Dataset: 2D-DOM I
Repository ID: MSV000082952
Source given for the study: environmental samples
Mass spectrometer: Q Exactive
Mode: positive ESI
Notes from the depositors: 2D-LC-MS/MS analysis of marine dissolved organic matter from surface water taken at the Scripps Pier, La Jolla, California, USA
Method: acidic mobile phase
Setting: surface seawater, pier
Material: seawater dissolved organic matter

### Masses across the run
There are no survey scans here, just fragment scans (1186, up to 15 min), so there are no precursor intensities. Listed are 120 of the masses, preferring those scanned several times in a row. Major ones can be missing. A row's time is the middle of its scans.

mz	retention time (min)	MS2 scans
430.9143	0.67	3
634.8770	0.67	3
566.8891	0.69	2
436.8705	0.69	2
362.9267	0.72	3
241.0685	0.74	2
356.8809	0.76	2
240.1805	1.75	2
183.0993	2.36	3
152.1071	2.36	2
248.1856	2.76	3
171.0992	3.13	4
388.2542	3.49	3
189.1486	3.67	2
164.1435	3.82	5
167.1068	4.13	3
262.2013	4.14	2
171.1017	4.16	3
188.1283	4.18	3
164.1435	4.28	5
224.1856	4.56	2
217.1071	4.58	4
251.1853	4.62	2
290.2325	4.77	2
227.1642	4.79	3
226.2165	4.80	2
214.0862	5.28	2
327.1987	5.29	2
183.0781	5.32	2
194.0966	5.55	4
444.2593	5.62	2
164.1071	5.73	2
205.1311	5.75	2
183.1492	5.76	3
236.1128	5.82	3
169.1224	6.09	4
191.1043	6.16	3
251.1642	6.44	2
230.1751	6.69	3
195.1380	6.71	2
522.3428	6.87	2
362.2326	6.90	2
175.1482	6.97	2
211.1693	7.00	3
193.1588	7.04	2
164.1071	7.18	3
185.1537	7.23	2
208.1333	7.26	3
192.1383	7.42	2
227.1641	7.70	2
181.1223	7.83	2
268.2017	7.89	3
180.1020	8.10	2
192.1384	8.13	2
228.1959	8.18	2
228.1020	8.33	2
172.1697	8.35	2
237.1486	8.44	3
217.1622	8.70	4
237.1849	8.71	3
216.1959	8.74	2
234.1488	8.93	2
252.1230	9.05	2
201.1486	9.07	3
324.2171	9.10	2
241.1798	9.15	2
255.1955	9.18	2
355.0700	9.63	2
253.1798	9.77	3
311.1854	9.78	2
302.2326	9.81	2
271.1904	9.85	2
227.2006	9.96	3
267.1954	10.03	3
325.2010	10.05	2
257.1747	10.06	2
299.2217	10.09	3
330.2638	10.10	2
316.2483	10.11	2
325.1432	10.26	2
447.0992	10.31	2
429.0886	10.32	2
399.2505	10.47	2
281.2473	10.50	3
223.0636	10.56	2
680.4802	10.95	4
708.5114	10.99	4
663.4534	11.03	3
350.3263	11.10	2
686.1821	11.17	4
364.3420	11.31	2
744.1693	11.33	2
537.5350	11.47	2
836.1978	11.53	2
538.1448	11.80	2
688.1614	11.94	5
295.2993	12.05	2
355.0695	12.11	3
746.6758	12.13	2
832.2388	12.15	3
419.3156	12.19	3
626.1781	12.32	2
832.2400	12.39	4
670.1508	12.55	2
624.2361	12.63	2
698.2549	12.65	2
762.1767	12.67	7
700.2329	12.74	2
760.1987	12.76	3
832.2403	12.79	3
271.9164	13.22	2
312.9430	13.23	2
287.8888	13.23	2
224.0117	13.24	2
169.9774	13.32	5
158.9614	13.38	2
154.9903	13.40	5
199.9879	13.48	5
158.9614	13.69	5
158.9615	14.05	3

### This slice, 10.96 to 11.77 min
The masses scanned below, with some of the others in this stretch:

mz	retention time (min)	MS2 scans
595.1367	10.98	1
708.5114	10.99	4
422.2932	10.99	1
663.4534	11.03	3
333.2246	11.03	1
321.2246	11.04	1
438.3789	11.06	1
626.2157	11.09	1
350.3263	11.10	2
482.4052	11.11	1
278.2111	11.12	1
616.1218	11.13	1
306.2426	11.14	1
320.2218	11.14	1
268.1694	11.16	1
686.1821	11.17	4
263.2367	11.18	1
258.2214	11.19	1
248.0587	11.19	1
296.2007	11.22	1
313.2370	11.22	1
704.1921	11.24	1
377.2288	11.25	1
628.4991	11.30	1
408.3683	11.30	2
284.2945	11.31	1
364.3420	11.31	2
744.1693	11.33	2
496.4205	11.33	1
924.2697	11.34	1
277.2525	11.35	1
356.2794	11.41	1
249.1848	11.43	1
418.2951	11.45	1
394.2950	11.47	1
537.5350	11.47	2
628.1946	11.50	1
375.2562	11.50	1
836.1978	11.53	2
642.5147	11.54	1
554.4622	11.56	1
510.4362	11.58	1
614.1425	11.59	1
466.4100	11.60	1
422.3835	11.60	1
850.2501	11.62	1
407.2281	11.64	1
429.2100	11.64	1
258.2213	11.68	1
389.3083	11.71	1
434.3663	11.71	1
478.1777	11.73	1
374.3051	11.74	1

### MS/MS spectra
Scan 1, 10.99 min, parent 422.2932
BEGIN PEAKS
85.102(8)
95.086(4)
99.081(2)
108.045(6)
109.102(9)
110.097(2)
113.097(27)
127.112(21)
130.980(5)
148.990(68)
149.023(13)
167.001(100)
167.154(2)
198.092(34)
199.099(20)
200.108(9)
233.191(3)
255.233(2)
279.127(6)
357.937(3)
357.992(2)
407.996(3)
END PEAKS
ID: Ranked ion formulas (unconfirmed): C21H44NO5S+, score 0.57. Assuming C21H44NO5S+: fragment formulas: 167.001 C4H7O5S+, 148.990 C4H5O4S+. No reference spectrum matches.

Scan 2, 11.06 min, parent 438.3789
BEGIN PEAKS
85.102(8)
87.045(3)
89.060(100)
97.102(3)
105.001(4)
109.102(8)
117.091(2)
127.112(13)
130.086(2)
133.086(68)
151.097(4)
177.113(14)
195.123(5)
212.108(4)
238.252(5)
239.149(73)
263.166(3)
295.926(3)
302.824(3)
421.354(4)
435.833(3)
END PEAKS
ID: Assigned product ions: 239.149 C10H23O6+, 127.112 C8H15O+, 109.102 C8H13+. Likely formula C23H48O6 ([M+NH4]+, ion C23H52NO6+). (p = 0.96) Likely class: Organooxygen compounds.

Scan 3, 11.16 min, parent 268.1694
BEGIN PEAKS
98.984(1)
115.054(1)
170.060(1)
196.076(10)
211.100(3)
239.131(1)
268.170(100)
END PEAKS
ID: Fragments: 196.076 C13H10NO+, 170.060 C11H8NO+, 115.054 C9H7+. Ion formula C18H22NO+; adduct and structure open. (p = 0.99)

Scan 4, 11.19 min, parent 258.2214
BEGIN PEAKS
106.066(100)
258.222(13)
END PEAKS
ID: Ion formula C18H28N+; adduct and structure open. (p = 0.96)

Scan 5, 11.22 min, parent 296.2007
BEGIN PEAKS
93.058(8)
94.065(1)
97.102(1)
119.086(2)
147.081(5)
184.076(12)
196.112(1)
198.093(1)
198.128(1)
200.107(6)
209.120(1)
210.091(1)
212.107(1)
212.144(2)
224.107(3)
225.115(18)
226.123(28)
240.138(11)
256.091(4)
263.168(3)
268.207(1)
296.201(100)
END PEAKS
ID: Fragment formulas: 240.138 C16H18NO+, 226.123 C15H16NO+, 184.076 C12H10NO+. Precursor ion composition C20H26NO+; no structure assigned.

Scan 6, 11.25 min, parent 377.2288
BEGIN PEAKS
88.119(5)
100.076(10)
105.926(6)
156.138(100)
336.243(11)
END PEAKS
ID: Low-mass fragments fit 100.076 C5H10NO+. Ranked ion formulas (unconfirmed): C17H33N2O7+, score 0.26. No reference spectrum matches.

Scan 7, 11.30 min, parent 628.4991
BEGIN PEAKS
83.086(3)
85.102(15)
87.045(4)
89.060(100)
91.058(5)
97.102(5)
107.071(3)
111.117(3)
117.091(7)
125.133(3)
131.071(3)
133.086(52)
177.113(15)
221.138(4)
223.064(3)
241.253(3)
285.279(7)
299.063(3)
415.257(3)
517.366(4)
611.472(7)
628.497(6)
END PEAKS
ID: Fragment formulas: 611.472 C32H67O10+, 285.279 C18H37O2+, 177.113 C8H17O4+, 133.086 C6H13O3+, 89.060 C4H9O2+, 85.102 C6H13+. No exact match. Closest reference: Polidocanol, CCCCCCCCCCCCOCCOCCOCCOCCOCCOCCOCCOCCOCCO ([M+NH4]+ 600.4681), shifted by +28.0313 (+C2H4). (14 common, 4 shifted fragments) Ion C32H70NO10+, neutral C32H66O10. Likely change: C2H4 more (chain two carbons longer, or two methyls). Treat the relationship as a lead only.

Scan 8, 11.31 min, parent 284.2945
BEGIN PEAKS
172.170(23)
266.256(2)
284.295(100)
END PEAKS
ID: Ion formula C18H38NO+; adduct and structure open. May be an in-source fragment. (p = 0.94)

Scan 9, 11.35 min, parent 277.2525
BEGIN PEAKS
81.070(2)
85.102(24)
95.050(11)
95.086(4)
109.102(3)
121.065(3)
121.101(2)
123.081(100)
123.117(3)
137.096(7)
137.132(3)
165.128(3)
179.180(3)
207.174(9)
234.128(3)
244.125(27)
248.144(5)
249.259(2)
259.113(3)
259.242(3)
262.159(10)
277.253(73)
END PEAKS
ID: Fragments: 207.174 C14H23O+, 123.081 C8H11O+, 95.050 C6H7O+, 85.102 C6H13+. Ion formula C19H33O+; adduct and structure open. (p = 0.99)

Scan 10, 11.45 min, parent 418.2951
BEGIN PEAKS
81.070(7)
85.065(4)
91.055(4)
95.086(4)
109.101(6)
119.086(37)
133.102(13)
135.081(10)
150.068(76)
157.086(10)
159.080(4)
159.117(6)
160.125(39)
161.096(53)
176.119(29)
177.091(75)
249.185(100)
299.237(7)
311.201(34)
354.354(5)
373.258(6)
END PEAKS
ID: Likely formula C25H36O4 ([M+NH4]+, ion C25H40NO4+). (p = 0.93) Likely class: Benzene and substituted derivatives.

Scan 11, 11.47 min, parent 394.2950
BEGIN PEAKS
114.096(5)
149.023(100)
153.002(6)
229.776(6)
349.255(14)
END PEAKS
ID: Tentative composition C23H40NO4+. (p = 0.83) Likely class: Benzene and substituted derivatives.

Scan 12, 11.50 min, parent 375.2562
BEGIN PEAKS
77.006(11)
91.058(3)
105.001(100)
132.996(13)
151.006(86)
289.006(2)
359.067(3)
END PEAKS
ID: Fragment formulas: 151.006 C4H7O4S+, 132.996 C4H5O3S+, 105.001 C3H5O2S+, 77.006 C2H5OS+. Likely formula C20H38O4S ([M+H]+, ion C20H39O4S+). (p = 0.96)

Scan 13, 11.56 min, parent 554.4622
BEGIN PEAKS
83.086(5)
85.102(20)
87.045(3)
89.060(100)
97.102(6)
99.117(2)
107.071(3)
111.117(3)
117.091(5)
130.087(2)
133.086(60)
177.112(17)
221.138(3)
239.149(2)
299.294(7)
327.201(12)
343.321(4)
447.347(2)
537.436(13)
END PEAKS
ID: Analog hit: Polidocanol | CCCCCCCCCCCCOCCOCCOCCOCCOCCOCCOCCOCCOCCO | [M+NH4]+ | delta -46.0055 | -CH2O2. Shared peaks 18, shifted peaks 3. Ion C29H64NO8+, neutral C29H60O8. Treat the relationship as a lead only.

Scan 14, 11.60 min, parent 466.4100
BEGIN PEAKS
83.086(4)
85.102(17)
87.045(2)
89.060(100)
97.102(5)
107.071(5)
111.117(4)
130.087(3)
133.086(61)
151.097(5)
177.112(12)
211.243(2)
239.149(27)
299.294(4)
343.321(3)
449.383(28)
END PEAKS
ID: Neutral losses: NH3 to 449.383. Assigned ions: 449.383 C25H53O6+, 239.149 C10H23O6+. Tentatively CCCCCCCCCCCCCCCOCCOCCOCCOCCOCCO or a related isomer (C25H52O6, [M+NH4]+). (p = 0.53) Likely class: Organooxygen compounds.

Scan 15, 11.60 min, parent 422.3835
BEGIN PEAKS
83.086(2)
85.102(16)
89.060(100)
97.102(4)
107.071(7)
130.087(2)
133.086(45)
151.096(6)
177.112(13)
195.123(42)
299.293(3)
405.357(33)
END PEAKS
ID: Neutral losses: NH3 to 405.357. Assigned ions: 405.357 C23H49O5+, 195.123 C8H19O5+. Tentatively 2-[2-[2-(2-pentadecoxyethoxy)ethoxy]ethoxy]ethanol, CCCCCCCCCCCCCCCOCCOCCOCCOCCO or a related isomer (C23H48O5, [M+NH4]+). (p = 0.52) Likely class: Organooxygen compounds.

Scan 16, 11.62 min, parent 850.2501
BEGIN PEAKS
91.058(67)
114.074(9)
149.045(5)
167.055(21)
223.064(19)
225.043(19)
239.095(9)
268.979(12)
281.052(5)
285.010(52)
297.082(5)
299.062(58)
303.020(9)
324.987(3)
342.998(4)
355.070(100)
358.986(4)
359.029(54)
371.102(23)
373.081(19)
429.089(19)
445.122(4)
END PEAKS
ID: Reads as siloxane background ion. (p = 0.95)

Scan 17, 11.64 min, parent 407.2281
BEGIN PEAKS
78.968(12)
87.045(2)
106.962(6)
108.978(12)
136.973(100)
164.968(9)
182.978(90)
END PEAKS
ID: Peaks explained: 182.978 C4H7O4S2+, 164.968 C4H5O3S2+, 136.973 C3H5O2S2+, 108.978 C2H5OS2+, 106.962 C2H3OS2+, 78.968 CH3S2+. Likely formula C20H38O4S2 ([M+H]+, ion C20H39O4S2+). (p = 0.88).
Possible structures for C20H38O4S2 [M+H]+ (probability):
  CCCCC(CC)COC(=O)CSSCC(=O)OCC(CC)CCCC, p=0.40
  CC(C)CCCCCOC(=O)CSSCC(=O)OCCCCCC(C)C, p=0.06
  octyl 2-[(2-octoxy-2-oxoethyl)disulfanyl]acetate, CCCCCCCCOC(=O)CSSCC(=O)OCCCCCCCC, p=0.04
  other, p=0.50

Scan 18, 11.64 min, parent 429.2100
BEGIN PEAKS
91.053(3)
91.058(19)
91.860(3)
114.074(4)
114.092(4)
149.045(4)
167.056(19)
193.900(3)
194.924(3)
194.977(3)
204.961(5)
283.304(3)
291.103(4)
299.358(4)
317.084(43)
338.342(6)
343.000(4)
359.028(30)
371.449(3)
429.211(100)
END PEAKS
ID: Comes out with scan 17, and together they fit one molecule, C20H38O4S2, as [M+H]+ there and [M+Na]+ here. Without that clue: Reads as siloxane background ion. (p = 0.95)

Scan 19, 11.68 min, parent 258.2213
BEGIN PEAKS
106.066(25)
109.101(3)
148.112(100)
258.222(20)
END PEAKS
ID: Peaks explained: 148.112 C10H14N+, 106.066 C7H8N+. Ion formula C18H28N+; adduct and structure open. (p = 1.00)

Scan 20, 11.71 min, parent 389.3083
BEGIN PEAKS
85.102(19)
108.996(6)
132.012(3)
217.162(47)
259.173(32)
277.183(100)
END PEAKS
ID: Low-mass fragments fit 85.102 C6H13+. Ranked ion formulas (unconfirmed): C22H45O3S+, score 0.55. If right, neutral C22H44O3S, [M+H]+. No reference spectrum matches.

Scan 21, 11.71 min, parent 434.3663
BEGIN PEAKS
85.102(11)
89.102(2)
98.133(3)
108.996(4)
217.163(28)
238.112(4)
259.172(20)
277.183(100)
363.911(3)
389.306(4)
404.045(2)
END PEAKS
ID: Fragments: 277.183 C14H29O3S+, 217.163 C12H25OS+. Tentative composition C24H52NO3S+. (p = 0.64).
Possible structures for C24H48O3S [M+NH4]+ (probability):
  CCCCCCCCCCCCS(=O)CC(=O)OCCCCCCCCCC (in silico), p=0.11
  other, p=0.89

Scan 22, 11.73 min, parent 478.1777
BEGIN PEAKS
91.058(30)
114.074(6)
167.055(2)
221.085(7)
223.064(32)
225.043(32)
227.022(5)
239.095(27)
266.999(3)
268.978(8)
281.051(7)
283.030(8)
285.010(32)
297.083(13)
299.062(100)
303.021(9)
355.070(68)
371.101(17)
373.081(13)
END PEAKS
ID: Reads as siloxane background ion. (p = 0.95)

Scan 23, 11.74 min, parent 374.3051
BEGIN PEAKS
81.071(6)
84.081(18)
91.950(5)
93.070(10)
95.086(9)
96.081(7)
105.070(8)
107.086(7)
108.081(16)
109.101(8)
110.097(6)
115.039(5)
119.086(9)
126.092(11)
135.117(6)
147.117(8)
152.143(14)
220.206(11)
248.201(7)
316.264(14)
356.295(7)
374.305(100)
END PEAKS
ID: Assigned ions: 108.081 C7H10N+, 84.081 C5H10N+. Ion formula C24H40NO2+; adduct and structure open. (p = 0.98)

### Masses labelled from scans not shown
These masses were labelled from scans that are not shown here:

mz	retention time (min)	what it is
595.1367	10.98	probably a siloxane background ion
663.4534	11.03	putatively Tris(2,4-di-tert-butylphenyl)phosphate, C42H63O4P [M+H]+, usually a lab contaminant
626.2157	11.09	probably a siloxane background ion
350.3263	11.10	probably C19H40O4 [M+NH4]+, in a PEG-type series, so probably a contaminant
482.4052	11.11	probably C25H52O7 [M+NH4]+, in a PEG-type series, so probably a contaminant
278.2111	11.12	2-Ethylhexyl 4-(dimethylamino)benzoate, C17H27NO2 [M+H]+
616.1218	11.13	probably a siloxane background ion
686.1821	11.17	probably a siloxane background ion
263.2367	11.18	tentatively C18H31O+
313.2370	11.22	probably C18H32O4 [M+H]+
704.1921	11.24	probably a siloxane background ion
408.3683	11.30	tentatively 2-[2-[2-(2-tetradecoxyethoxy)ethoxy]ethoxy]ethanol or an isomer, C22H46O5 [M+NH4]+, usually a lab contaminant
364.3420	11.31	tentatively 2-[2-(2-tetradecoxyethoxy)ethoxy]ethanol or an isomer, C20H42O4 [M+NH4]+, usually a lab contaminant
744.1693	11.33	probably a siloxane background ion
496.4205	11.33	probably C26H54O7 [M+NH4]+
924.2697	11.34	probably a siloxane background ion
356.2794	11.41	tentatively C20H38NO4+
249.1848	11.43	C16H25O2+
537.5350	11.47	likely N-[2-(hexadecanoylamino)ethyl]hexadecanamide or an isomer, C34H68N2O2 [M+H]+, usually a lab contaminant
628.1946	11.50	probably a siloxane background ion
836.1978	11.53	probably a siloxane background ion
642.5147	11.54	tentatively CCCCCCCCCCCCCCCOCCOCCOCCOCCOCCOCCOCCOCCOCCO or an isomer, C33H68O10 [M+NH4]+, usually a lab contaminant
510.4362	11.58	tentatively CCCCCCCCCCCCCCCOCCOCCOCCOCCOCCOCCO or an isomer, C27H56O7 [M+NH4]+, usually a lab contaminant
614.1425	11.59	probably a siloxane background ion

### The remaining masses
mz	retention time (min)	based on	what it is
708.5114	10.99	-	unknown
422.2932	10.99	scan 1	unknown
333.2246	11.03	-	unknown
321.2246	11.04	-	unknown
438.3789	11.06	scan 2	probably C23H48O6 [M+NH4]+, in a PEG-type series, so probably a contaminant
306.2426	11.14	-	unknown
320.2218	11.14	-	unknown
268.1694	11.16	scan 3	C18H22NO+
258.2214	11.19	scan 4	C18H28N+
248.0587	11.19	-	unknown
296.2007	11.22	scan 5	C20H26NO+
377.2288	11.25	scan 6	unknown
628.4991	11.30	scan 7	probably C32H66O10 [M+NH4]+
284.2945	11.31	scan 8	probably C18H38NO+
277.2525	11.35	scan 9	C19H33O+
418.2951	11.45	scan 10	probably C25H36O4 [M+NH4]+
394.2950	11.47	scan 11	tentatively C23H40NO4+
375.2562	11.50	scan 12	probably C20H38O4S [M+H]+
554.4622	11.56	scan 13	probably C29H60O8 [M+NH4]+, in a PEG-type series, so probably a contaminant
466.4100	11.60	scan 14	tentatively CCCCCCCCCCCCCCCOCCOCCOCCOCCOCCO or an isomer, C25H52O6 [M+NH4]+, usually a lab contaminant
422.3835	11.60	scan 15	tentatively 2-[2-[2-(2-pentadecoxyethoxy)ethoxy]ethoxy]ethanol or an isomer, C23H48O5 [M+NH4]+, usually a lab contaminant
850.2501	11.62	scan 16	probably a siloxane background ion
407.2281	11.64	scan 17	probably C20H38O4S2 [M+H]+
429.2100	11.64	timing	probably [M+Na]+ of the molecule that gives 407.2281 (C20H38O4S2)
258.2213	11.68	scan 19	C18H28N+
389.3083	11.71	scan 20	unknown
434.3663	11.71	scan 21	tentatively C24H52NO3S+
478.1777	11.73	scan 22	probably a siloxane background ion
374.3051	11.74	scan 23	C24H40NO2+

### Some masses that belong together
- At 11.64 min, 2 masses probably come from one molecule, C20H38O4S2: 407.2281 [M+H]+ and 429.2100 [M+Na]+.